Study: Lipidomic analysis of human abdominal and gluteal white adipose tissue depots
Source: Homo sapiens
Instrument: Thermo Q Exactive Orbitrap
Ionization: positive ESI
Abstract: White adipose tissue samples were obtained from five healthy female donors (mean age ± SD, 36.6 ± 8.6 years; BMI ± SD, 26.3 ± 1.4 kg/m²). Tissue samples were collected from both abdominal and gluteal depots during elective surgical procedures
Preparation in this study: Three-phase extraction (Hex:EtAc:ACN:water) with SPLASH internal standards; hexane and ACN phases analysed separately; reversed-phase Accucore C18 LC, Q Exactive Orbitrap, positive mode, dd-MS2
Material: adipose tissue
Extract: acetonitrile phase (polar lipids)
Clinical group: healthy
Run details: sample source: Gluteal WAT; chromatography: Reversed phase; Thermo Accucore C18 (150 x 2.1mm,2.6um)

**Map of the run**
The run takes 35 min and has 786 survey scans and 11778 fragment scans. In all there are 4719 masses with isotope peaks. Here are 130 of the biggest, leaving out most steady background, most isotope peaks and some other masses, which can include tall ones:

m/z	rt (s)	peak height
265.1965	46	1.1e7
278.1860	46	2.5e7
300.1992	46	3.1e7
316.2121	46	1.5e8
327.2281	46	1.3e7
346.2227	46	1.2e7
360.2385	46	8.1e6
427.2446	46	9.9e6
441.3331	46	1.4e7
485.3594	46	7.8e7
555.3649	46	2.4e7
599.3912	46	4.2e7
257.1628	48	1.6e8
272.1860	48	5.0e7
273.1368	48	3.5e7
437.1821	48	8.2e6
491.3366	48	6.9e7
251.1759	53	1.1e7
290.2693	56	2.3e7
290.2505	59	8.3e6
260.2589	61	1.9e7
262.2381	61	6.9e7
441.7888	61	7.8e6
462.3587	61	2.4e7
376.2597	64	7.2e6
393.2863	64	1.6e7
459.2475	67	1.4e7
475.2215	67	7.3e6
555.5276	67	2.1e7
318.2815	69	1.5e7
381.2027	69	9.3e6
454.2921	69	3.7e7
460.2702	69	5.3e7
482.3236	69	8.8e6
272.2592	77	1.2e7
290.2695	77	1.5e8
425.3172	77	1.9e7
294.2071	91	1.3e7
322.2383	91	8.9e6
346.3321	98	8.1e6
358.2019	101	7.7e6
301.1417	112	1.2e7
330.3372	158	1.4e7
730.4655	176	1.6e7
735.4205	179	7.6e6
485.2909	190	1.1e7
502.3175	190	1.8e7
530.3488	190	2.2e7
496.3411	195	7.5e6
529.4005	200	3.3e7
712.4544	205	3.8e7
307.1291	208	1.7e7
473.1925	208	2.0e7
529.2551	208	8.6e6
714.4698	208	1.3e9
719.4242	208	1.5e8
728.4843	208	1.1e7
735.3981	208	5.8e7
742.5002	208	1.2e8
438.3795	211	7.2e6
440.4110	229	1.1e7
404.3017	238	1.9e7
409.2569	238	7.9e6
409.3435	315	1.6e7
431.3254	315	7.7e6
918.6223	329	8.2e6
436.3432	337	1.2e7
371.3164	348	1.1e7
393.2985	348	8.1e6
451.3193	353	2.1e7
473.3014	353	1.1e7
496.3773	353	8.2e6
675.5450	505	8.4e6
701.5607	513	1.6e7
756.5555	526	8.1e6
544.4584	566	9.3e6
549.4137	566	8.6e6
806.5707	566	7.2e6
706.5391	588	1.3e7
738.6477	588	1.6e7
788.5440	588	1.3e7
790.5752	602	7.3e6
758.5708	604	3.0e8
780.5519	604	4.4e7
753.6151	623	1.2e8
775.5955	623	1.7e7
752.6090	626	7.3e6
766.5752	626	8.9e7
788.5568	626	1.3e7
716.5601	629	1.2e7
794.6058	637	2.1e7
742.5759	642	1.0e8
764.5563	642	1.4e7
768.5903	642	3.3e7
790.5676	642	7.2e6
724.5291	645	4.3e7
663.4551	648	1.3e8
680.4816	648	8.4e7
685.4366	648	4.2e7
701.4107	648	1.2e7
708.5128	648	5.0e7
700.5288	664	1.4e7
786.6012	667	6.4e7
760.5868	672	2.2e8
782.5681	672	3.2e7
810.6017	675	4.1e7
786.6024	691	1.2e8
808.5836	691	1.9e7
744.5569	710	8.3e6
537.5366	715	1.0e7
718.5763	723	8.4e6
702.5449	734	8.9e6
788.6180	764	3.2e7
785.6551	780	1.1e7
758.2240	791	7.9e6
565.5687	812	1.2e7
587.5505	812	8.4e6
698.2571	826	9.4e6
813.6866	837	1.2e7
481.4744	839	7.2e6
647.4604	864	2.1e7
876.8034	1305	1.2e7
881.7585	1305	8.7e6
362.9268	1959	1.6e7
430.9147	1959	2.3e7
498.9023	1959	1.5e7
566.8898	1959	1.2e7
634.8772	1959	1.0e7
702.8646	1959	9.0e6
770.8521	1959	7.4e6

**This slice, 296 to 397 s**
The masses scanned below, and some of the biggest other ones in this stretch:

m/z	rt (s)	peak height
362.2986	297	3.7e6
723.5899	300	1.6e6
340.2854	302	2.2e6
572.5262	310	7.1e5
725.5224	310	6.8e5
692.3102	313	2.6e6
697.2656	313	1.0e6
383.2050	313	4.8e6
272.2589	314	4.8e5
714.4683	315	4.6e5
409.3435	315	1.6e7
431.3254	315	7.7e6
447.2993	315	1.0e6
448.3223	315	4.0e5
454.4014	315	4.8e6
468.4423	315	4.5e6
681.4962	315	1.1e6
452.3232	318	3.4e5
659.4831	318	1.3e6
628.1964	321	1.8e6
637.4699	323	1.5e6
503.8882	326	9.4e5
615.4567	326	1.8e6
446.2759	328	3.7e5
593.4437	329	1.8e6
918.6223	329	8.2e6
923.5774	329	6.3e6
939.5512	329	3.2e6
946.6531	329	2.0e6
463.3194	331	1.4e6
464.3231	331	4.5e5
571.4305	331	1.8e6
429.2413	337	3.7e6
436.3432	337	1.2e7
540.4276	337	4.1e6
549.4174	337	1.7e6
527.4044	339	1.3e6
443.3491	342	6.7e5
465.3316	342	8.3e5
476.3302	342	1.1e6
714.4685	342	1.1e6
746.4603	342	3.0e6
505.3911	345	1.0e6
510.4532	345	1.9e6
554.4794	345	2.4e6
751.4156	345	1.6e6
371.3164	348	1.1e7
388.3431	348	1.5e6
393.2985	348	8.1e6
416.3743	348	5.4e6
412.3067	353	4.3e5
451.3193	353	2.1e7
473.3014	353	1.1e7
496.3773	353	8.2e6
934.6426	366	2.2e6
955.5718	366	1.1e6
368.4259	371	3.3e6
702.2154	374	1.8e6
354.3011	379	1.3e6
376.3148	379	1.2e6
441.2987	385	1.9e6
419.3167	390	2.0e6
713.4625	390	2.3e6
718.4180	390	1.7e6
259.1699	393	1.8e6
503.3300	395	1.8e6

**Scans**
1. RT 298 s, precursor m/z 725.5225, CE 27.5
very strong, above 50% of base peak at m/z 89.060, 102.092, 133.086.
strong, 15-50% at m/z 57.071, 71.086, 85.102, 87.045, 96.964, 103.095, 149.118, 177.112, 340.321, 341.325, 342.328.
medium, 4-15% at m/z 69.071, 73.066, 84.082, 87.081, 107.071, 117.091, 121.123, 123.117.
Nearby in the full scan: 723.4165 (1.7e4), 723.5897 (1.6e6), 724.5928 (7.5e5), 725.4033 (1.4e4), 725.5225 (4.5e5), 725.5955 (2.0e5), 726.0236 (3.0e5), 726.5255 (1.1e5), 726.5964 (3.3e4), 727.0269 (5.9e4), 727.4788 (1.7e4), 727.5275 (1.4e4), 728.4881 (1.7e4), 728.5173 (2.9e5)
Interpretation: Reads as multiply charged ion. Another ion of the same compound would help confirm this. Confidence 0.90.

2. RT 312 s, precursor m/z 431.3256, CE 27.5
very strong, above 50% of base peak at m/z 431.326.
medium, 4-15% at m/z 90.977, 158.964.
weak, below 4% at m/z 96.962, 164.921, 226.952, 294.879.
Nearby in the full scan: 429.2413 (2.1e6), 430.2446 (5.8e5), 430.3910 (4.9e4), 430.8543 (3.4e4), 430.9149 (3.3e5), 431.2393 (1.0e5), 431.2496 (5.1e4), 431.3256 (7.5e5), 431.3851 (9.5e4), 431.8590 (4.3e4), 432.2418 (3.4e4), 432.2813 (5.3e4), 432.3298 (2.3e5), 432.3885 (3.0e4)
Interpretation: The ion is C24H44N2NaO3+. Another ion of the same compound would help confirm this.

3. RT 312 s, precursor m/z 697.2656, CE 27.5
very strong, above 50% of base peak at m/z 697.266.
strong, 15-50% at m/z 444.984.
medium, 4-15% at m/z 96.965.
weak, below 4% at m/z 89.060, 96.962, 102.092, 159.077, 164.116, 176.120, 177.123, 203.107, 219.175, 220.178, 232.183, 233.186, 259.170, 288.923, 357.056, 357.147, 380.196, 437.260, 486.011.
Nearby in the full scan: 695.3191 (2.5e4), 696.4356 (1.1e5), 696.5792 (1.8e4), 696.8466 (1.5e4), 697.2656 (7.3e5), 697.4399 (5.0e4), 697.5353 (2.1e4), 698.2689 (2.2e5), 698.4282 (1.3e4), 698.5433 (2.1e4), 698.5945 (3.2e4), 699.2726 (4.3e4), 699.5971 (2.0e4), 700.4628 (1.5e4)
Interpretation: Small ions: 159.077 C6H11N2O3+, 102.092 C5H12NO+, 89.060 C4H9O2+.

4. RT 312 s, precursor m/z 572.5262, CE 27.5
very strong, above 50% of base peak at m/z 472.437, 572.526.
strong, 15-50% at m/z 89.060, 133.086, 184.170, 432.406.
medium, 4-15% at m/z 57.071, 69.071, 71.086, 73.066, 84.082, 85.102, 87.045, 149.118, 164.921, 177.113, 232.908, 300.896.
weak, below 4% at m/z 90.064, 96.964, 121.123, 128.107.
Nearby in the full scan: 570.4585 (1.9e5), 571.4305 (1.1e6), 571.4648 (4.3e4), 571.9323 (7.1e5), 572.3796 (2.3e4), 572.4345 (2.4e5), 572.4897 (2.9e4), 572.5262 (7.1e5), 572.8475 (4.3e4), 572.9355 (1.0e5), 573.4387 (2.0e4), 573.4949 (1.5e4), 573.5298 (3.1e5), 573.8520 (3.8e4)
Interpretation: Tentative composition C34H70NO5+. Confidence 0.53.

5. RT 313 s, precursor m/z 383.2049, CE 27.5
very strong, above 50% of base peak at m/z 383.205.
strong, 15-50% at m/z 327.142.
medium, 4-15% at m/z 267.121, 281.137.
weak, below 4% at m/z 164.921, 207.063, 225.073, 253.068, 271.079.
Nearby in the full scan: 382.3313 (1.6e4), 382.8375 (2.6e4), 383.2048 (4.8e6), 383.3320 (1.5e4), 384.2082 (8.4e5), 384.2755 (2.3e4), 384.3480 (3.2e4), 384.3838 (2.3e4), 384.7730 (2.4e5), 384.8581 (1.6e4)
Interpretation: Mass differences fit C4H8 to 327.142. Likely Tributyl citrate, CCCCOC(=O)CC(O)(CC(=O)OCCCC)C(=O)OCCCC (C18H32O7, [M+Na]+). Confidence 0.89. Class: Carboxylic acids and derivatives.
Chance of each structure for C18H32O7 [M+Na]+: Tributyl citrate, CCCCOC(=O)CC(O)(CC(=O)OCCCC)C(=O)OCCCC 0.89 | tris(2-methylpropyl) 2-hydroxypropane-1,2,3-tricarboxylate, CC(C)COC(=O)CC(O)(CC(=O)OCC(C)C)C(=O)OCC(C)C 0.06 | something else 0.05

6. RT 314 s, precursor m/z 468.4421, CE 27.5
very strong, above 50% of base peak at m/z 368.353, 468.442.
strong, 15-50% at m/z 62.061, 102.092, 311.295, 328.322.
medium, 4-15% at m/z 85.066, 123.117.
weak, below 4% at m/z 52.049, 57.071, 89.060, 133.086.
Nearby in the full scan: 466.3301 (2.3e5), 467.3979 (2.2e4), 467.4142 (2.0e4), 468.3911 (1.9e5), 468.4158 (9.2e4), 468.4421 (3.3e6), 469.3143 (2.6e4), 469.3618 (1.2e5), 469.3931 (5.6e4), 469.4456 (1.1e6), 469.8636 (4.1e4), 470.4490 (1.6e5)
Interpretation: Likely CCCCCCCCCCCCCCCCCC(=O)OCCN1C(C)(C)CC(O)CC1(C)C or a close isomer (C29H57NO3, [M+H]+). Confidence 0.71. Class: Fatty Acyls.

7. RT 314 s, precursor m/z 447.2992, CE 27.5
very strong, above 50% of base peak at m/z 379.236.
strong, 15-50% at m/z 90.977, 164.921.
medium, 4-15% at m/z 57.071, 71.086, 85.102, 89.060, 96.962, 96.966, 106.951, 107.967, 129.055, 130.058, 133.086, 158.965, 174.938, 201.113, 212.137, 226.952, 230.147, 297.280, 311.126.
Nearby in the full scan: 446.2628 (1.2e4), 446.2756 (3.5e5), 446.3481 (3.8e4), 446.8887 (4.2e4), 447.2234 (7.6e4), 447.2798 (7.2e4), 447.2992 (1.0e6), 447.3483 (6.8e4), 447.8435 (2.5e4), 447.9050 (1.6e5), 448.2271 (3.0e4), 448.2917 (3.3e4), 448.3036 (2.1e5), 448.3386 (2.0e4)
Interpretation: Appears at about the same time as scan 2, and the two masses fit one molecule, C24H44N2O3, as [M+Na]+ there and [M+K]+ here. That would make the ion C24H44KN2O3+.

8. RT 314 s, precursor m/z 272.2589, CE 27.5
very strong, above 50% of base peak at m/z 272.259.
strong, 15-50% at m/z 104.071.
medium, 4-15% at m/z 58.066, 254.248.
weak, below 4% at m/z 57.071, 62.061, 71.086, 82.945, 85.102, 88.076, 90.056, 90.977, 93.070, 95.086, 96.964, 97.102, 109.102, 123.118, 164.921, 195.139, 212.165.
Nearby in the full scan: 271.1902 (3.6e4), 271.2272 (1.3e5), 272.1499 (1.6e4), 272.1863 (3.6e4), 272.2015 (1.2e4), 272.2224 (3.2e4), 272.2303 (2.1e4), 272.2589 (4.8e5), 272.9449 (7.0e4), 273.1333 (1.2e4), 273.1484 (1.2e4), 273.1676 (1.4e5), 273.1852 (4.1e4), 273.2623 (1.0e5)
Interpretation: Mass differences fit H2O to 254.248. Likely 2-(Dodecyldimethylammonio)acetate, CCCCCCCCCCCC[N+](C)(C)CC(=O)[O-] or a close isomer (C16H33NO2, [M+H]+). Confidence 0.72.

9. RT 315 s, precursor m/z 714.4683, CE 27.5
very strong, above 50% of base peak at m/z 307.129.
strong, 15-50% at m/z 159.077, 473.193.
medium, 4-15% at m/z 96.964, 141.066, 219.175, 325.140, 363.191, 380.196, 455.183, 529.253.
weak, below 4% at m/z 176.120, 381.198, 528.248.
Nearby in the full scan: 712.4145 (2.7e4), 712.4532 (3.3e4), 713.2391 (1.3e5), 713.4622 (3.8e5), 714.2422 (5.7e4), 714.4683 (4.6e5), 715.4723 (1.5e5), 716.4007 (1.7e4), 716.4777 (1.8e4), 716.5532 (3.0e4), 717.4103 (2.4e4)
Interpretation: Likely Antioxidant 697, CC(C)(C)c1cc(CCC(=O)OCCNC(=O)C(=O)NCCOC(=O)CCc2cc(C(C)(C)C)c(O)c(C(C)(C)C)c2)cc(C(C)(C)C)c1O (C40H60N2O8, [M+NH4]+). Confidence 0.83. Class: Carboxylic acids and derivatives.
Chance of each structure for C40H60N2O8 [M+NH4]+: Antioxidant 697, CC(C)(C)c1cc(CCC(=O)OCCNC(=O)C(=O)NCCOC(=O)CCc2cc(C(C)(C)C)c(O)c(C(C)(C)C)c2)cc(C(C)(C)C)c1O 0.83 | something else 0.17

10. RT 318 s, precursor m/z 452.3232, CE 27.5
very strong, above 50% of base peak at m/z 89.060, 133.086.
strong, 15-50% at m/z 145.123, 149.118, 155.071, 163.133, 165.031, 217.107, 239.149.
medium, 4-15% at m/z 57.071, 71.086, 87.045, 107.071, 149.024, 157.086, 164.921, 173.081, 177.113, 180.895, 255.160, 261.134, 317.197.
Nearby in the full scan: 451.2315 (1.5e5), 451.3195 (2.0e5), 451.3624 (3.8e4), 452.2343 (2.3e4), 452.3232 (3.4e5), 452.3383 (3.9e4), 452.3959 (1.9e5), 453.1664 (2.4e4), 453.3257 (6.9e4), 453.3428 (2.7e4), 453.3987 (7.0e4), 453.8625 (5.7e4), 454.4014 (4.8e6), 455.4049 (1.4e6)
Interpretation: Likely Bis[2-(2-butoxyethoxy)ethyl] hexandioate, CCCCOCCOCCOC(=O)CCCCC(=O)OCCOCCOCCCC (C22H42O8, [M+NH4]+). Confidence 0.71.
Chance of each structure for C22H42O8 [M+NH4]+: Bis[2-(2-butoxyethoxy)ethyl] hexandioate, CCCCOCCOCCOC(=O)CCCCC(=O)OCCOCCOCCCC 0.71 | something else 0.29

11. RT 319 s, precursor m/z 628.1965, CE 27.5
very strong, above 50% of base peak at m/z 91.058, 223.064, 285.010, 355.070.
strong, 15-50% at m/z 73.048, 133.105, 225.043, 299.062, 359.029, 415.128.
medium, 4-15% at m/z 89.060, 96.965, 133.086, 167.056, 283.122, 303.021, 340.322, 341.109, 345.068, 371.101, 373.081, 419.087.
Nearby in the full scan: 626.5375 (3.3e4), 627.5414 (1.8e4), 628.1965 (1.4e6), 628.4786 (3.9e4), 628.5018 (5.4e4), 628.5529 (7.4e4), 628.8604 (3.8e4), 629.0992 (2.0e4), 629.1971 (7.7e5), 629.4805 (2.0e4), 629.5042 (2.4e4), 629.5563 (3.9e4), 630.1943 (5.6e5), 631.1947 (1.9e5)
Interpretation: Reads as siloxane background ion. Confidence 0.95.

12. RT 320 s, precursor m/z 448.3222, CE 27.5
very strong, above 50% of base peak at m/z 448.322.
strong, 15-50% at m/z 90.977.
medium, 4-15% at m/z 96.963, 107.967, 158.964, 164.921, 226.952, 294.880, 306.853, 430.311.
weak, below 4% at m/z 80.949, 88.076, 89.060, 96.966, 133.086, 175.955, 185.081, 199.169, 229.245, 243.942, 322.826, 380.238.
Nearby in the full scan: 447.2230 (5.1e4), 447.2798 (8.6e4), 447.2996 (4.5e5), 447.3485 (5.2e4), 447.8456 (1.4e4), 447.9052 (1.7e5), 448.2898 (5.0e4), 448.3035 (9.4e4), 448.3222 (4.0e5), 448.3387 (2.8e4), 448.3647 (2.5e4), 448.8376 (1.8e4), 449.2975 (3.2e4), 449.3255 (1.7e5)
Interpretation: Mass differences fit H2O to 430.311. Small ions: 133.086 C6H13O3+, 89.060 C4H9O2+, 88.076 C4H10NO+. Possible markers: 89.060 (polyethylene glycol unit).

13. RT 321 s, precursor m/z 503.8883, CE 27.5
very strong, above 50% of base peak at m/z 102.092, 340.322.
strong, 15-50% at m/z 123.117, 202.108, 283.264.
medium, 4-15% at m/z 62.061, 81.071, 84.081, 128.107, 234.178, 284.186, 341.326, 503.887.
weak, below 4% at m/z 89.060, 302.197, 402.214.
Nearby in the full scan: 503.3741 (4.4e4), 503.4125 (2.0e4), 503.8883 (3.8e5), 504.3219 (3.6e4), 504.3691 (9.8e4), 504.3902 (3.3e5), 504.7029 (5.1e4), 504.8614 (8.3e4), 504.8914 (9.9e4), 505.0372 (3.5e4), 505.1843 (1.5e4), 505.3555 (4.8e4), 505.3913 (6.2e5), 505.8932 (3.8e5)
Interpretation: Reads as multiply charged ion. Another ion of the same compound would help confirm this. Confidence 0.90.

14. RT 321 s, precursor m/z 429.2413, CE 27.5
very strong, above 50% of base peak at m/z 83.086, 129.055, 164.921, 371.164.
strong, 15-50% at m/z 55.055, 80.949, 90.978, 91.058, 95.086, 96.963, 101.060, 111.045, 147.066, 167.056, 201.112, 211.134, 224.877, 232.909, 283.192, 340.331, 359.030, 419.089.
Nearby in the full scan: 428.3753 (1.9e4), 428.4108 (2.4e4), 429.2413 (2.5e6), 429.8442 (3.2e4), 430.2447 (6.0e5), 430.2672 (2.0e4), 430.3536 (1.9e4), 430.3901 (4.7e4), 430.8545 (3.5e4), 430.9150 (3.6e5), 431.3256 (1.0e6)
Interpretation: Likely magnesium adduct ion: MgC14H37N4O9+. Confidence 0.59.

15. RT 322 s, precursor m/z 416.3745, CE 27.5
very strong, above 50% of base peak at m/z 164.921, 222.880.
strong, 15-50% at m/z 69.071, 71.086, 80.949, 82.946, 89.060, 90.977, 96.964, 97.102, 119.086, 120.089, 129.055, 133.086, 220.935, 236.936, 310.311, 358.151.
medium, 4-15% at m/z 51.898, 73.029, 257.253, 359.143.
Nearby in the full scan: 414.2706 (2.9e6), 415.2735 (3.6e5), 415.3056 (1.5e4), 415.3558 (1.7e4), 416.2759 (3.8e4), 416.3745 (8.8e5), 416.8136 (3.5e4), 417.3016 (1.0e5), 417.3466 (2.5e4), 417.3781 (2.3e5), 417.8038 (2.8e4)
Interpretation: Tentative composition C24H50NO4+. Some main peaks are unassigned, so the spectrum may be mixed.

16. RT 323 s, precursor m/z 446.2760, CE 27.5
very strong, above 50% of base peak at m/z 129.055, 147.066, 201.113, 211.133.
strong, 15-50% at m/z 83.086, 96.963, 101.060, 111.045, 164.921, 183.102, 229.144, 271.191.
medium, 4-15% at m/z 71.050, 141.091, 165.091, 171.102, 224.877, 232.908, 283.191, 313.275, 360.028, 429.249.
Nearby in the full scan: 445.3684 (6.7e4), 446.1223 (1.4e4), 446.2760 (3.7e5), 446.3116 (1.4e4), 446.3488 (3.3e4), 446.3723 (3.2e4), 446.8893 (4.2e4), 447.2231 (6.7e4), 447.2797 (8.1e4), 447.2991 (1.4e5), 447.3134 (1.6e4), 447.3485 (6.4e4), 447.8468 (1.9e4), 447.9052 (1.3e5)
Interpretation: Ion C22H40NO8+, likely [M+NH4]+ of C22H36O8; structure open. Confidence 0.89.
Chance of each structure for C22H36O8 [M+NH4]+: O=C1CCCCC(=O)OCCCCOC(=O)CCCCC(=O)OCCCCCCO1 (in silico) 0.09 | CC1(C)COC(=O)CCCCC(=O)OCC(C)(C)COC(=O)CCCCC(=O)OC1 0.04 | O=C1CCCCCCC(=O)OCCCCOC(=O)CCCCC(=O)OCCCCO1 (in silico) 0.03 | something else 0.84

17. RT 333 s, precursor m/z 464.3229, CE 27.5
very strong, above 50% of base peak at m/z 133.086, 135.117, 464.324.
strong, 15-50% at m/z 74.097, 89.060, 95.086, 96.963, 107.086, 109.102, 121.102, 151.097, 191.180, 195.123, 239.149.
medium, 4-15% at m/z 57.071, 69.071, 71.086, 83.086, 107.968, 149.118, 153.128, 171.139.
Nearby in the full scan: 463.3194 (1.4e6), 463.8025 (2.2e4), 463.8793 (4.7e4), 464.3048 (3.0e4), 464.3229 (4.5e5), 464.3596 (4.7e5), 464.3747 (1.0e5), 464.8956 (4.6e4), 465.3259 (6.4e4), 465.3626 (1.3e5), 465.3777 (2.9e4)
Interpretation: Small ions: 135.117 C10H15+, 133.086 C6H13O3+, 121.102 C9H13+, 95.086 C7H11+, 89.060 C4H9O2+. Possible markers: 133.086 (polyethylene glycol unit), 89.060 (polyethylene glycol unit). Candidate ion formulas, none certain: C23H46NO8+, score 0.80. The spectrum may be mixed.

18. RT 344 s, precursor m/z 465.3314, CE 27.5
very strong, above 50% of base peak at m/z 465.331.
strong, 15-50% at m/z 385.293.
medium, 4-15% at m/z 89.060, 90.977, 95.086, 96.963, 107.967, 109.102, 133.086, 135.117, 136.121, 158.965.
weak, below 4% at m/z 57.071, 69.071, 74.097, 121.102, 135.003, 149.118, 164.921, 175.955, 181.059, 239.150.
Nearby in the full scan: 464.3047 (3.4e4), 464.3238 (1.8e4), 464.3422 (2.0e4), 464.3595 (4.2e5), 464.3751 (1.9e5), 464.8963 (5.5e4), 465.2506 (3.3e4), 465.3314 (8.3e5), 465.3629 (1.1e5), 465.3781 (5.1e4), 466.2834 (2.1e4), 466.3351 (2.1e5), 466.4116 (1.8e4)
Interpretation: Small ions: 135.117 C10H15+, 133.086 C6H13O3+, 109.102 C8H13+, 95.086 C7H11+, 89.060 C4H9O2+. Possible markers: 133.086 (polyethylene glycol unit), 89.060 (polyethylene glycol unit).

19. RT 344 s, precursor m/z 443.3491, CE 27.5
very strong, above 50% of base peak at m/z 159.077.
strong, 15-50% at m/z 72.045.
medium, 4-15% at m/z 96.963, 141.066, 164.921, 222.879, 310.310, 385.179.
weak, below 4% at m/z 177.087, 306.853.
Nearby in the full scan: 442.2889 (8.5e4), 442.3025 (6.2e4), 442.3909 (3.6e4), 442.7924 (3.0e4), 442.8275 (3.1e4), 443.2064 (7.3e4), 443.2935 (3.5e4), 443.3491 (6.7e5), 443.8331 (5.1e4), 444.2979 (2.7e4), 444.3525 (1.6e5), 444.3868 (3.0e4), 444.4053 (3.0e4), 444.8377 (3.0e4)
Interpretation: Small ions: 159.077 C6H11N2O3+, 141.066 C6H9N2O2+. Candidate ion formulas, none certain: C24H47N2O5+, score 0.58. If right, neutral C24H46N2O5, [M+H]+.

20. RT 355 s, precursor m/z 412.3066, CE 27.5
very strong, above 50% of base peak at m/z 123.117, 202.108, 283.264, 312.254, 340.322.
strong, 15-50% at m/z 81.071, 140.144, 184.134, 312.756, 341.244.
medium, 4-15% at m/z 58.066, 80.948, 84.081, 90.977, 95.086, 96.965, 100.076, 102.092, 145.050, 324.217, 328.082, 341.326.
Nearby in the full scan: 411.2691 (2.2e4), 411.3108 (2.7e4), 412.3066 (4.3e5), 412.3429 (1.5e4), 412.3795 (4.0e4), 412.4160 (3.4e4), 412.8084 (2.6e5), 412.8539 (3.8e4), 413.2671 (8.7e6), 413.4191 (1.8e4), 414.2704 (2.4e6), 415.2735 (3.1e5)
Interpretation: Mass differences fit C5H7NO3 to 283.264. Small ions: 145.050 C6H9O4+, 140.144 C9H18N+, 123.117 C9H15+, 102.092 C5H12NO+, 81.071 C6H9+. Candidate ion formulas, none certain: C23H42NO5+, score 0.89.

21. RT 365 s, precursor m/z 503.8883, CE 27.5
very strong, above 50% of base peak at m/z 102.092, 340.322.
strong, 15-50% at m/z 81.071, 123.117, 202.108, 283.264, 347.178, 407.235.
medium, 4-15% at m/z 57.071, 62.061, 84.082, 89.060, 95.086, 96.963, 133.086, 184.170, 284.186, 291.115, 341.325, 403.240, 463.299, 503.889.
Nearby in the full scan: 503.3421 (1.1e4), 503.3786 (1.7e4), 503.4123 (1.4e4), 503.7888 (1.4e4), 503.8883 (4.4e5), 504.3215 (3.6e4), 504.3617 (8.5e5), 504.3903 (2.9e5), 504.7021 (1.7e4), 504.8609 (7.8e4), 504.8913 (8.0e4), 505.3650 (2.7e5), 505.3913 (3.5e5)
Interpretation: Small ions: 133.086 C6H13O3+, 123.117 C9H15+, 102.092 C5H12NO+, 89.060 C4H9O2+, 84.082 C5H10N+. The spectrum may be mixed.

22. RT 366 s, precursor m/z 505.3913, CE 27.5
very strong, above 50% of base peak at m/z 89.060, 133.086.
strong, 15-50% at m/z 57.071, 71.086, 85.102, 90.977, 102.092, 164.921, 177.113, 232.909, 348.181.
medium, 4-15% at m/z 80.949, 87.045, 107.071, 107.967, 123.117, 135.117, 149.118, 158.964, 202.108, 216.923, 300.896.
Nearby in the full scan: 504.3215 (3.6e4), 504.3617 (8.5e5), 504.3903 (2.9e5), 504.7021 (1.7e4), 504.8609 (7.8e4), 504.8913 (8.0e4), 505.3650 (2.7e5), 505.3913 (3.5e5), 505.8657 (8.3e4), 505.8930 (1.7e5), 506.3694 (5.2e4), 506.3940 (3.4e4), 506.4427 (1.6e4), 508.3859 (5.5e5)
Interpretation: Small ions: 149.118 C7H17O3+, 133.086 C6H13O3+, 102.092 C5H12NO+, 89.060 C4H9O2+, 85.102 C6H13+. Possible markers: 133.086 (polyethylene glycol unit), 89.060 (polyethylene glycol unit). The spectrum may be mixed.

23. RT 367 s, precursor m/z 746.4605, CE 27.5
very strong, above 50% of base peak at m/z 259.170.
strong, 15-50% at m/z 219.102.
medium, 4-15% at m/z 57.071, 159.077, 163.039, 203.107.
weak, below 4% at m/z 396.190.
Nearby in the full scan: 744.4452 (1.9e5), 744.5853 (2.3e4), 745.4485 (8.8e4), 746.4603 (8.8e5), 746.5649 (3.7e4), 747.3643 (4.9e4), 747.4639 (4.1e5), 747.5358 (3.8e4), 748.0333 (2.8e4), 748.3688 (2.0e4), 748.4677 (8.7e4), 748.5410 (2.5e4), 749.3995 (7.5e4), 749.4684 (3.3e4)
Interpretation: Small ions: 159.077 C6H11N2O3+. Candidate ion formulas, none certain: C40H64N3O10+, score 0.34.

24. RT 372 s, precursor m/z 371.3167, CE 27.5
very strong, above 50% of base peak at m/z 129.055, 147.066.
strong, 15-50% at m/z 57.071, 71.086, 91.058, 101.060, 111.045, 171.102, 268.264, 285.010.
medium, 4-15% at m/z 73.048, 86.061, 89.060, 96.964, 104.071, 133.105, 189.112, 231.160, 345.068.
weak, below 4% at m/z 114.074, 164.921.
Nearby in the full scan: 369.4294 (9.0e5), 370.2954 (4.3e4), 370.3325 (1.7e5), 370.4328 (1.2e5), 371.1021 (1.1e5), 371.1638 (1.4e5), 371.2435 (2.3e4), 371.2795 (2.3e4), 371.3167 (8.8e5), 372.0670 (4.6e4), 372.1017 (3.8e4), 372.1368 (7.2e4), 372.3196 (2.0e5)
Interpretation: Likely Di(2-ethylhexyl) adipate, CCCCC(CC)COC(=O)CCCCC(=O)OCC(CC)CCCC (C22H42O4, [M+H]+). Confidence 0.85. Class: Fatty Acyls.
Chance of each structure for C22H42O4 [M+H]+: Di(2-ethylhexyl) adipate, CCCCC(CC)COC(=O)CCCCC(=O)OCC(CC)CCCC 0.85 | something else 0.15

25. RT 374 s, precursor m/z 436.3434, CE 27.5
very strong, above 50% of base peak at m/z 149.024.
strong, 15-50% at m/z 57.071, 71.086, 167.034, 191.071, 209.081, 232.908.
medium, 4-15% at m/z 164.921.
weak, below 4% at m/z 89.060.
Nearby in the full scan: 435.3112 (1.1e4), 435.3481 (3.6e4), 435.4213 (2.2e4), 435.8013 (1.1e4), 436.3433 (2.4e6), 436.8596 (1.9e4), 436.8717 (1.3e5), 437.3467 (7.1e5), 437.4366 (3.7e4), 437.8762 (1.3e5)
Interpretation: Tentatively Diisononyl phthalate, CC(C)CCCCCCOC(=O)c1ccccc1C(=O)OCCCCCCC(C)C or a related isomer (C26H42O4, [M+NH4]+). Confidence 0.68. Class: Benzene and substituted derivatives.
Chance of each structure for C26H42O4 [M+NH4]+: Diisononyl phthalate, CC(C)CCCCCCOC(=O)c1ccccc1C(=O)OCCCCCCC(C)C 0.27 | 3-O-pentadecyl 1-O-propyl benzene-1,3-dicarboxylate, CCCCCCCCCCCCCCCOC(=O)c1cccc(C(=O)OCCC)c1 0.03 | Dinonyl phthalate, CCCCCCCCCOC(=O)c1ccccc1C(=O)OCCCCCCCCC 0.03 | Octyl decyl phthalate, CCCCCCCCCCOC(=O)c1ccccc1C(=O)OCCCCCCCC 0.03 | something else 0.64

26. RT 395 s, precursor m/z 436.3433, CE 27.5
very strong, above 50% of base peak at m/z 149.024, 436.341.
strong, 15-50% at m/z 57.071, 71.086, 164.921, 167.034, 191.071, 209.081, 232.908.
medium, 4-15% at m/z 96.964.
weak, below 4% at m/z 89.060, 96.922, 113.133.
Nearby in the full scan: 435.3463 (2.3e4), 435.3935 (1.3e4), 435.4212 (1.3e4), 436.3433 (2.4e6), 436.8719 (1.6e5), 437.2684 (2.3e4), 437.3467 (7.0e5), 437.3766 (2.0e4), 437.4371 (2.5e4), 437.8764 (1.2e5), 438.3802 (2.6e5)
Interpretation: Tentatively Diisononyl phthalate, CC(C)CCCCCCOC(=O)c1ccccc1C(=O)OCCCCCCC(C)C or a related isomer (C26H42O4, [M+NH4]+). Confidence 0.68. Class: Benzene and substituted derivatives.
Chance of each structure for C26H42O4 [M+NH4]+: Diisononyl phthalate, CC(C)CCCCCCOC(=O)c1ccccc1C(=O)OCCCCCCC(C)C 0.27 | 3-O-pentadecyl 1-O-propyl benzene-1,3-dicarboxylate, CCCCCCCCCCCCCCCOC(=O)c1cccc(C(=O)OCCC)c1 0.03 | Dinonyl phthalate, CCCCCCCCCOC(=O)c1ccccc1C(=O)OCCCCCCCCC 0.03 | Octyl decyl phthalate, CCCCCCCCCCOC(=O)c1ccccc1C(=O)OCCCCCCCC 0.03 | something else 0.64

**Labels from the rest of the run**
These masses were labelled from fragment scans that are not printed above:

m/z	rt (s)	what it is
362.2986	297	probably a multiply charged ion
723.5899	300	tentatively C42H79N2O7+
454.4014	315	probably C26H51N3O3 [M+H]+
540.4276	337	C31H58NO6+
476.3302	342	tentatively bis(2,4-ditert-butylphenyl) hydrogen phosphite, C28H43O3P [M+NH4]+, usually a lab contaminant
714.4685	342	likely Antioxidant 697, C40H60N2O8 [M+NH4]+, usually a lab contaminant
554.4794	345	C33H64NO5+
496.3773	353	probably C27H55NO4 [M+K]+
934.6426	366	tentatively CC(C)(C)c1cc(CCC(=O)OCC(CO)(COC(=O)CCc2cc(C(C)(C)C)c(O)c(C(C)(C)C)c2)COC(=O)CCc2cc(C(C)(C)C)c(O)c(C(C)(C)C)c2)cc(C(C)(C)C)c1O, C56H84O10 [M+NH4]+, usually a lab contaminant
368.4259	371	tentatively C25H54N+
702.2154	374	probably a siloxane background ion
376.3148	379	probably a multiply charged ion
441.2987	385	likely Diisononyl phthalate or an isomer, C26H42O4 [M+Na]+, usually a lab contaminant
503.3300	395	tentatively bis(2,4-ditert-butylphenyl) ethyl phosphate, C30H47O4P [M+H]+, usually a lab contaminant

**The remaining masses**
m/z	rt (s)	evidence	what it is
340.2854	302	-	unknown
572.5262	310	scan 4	tentatively C34H70NO5+
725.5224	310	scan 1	probably a multiply charged ion, in a PEG-type series, so probably a contaminant
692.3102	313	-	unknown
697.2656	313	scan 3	unknown
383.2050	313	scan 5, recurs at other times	likely Tributyl citrate, C18H32O7 [M+Na]+, usually a lab contaminant (perhaps background, or a peak's tail)
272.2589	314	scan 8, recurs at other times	likely 2-(Dodecyldimethylammonio)acetate or an isomer, C16H33NO2 [M+H]+, usually a lab contaminant (perhaps background, or a peak's tail)
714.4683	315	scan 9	likely Antioxidant 697, C40H60N2O8 [M+NH4]+, usually a lab contaminant
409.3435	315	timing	probably [M+H]+ of the molecule that gives 447.2993 (C24H44N2O3)
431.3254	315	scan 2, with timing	probably [M+Na]+ of the molecule that gives 447.2993 (C24H44N2O3)
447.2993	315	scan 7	probably C24H44N2O3 [M+K]+
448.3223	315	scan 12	unknown
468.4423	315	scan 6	likely CCCCCCCCCCCCCCCCCC(=O)OCCN1C(C)(C)CC(O)CC1(C)C or an isomer, C29H57NO3 [M+H]+, usually a lab contaminant
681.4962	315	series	likely a PEG-type polymer or detergent, in a series 44.026 Da apart in neutral mass
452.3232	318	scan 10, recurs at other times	likely Bis[2-(2-butoxyethoxy)ethyl] hexandioate, C22H42O8 [M+NH4]+, usually a lab contaminant (perhaps background, or a peak's tail)
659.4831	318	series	likely a PEG-type polymer or detergent, in a series 44.026 Da apart in neutral mass
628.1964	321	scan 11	probably a siloxane background ion
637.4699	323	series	likely a PEG-type polymer or detergent, in a series 44.026 Da apart in neutral mass
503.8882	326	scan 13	probably a multiply charged ion
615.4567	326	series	likely a PEG-type polymer or detergent, in a series 44.026 Da apart in neutral mass
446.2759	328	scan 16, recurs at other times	probably C22H36O8 [M+NH4]+ (perhaps background, or a peak's tail)
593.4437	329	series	likely a PEG-type polymer or detergent, in a series 44.026 Da apart in neutral mass
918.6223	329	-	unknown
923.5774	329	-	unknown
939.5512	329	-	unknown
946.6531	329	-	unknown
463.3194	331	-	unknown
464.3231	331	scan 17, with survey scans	probably an isotope peak of 463.3194
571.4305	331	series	likely a PEG-type polymer or detergent, in a series 44.026 Da apart in neutral mass
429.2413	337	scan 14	probably a magnesium adduct ion
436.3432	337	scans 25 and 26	tentatively Diisononyl phthalate or an isomer, C26H42O4 [M+NH4]+, usually a lab contaminant
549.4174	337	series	likely a PEG-type polymer or detergent, in a series 44.026 Da apart in neutral mass
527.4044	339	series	likely a PEG-type polymer or detergent, in a series 44.026 Da apart in neutral mass
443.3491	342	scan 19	unknown
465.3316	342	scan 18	unknown
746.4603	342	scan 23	unknown
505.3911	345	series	likely a PEG-type polymer or detergent, in a series 44.026 Da apart in neutral mass
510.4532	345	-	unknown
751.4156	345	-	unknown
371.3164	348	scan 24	likely Di(2-ethylhexyl) adipate, C22H42O4 [M+H]+, usually a lab contaminant
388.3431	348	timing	probably [M+NH4]+ of the molecule that gives 371.3164 (likely Di(2-ethylhexyl) adipate), usually a lab contaminant
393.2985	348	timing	probably [M+Na]+ of the molecule that gives 371.3164 (likely Di(2-ethylhexyl) adipate), usually a lab contaminant
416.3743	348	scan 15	tentatively C24H50NO4+ (the spectrum may be mixed)
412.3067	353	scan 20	unknown
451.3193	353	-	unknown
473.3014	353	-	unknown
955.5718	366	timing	probably [M+K]+ of the molecule that gives 934.6426 (C56H84O10), usually a lab contaminant
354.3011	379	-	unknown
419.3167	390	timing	probably [M+H]+ of the molecule that gives 441.2987 (likely Diisononyl phthalate or an isomer), usually a lab contaminant
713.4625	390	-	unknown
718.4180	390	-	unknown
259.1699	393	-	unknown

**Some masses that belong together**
- At 315 s, 3 masses probably come from one molecule, C24H44N2O3: 447.2993 [M+K]+, 409.3435 [M+H]+ and 431.3254 [M+Na]+.
- At 348 s, 3 masses probably come from one molecule, likely Di(2-ethylhexyl) adipate (C22H42O4), usually a lab contaminant: 371.3164 [M+H]+, 393.2985 [M+Na]+ and 388.3431 [M+NH4]+.
- At 366 s, 2 masses probably come from one molecule, tentatively CC(C)(C)c1cc(CCC(=O)OCC(CO)(COC(=O)CCc2cc(C(C)(C)C)c(O)c(C(C)(C)C)c2)COC(=O)CCc2cc(C(C)(C)C)c(O)c(C(C)(C)C)c2)cc(C(C)(C)C)c1O (C56H84O10), usually a lab contaminant: 934.6426 [M+NH4]+ and 955.5718 [M+K]+.
- At 385 s, 2 masses probably come from one molecule, likely Diisononyl phthalate or an isomer (C26H42O4), usually a lab contaminant: 441.2987 [M+Na]+ and 419.3167 [M+H]+.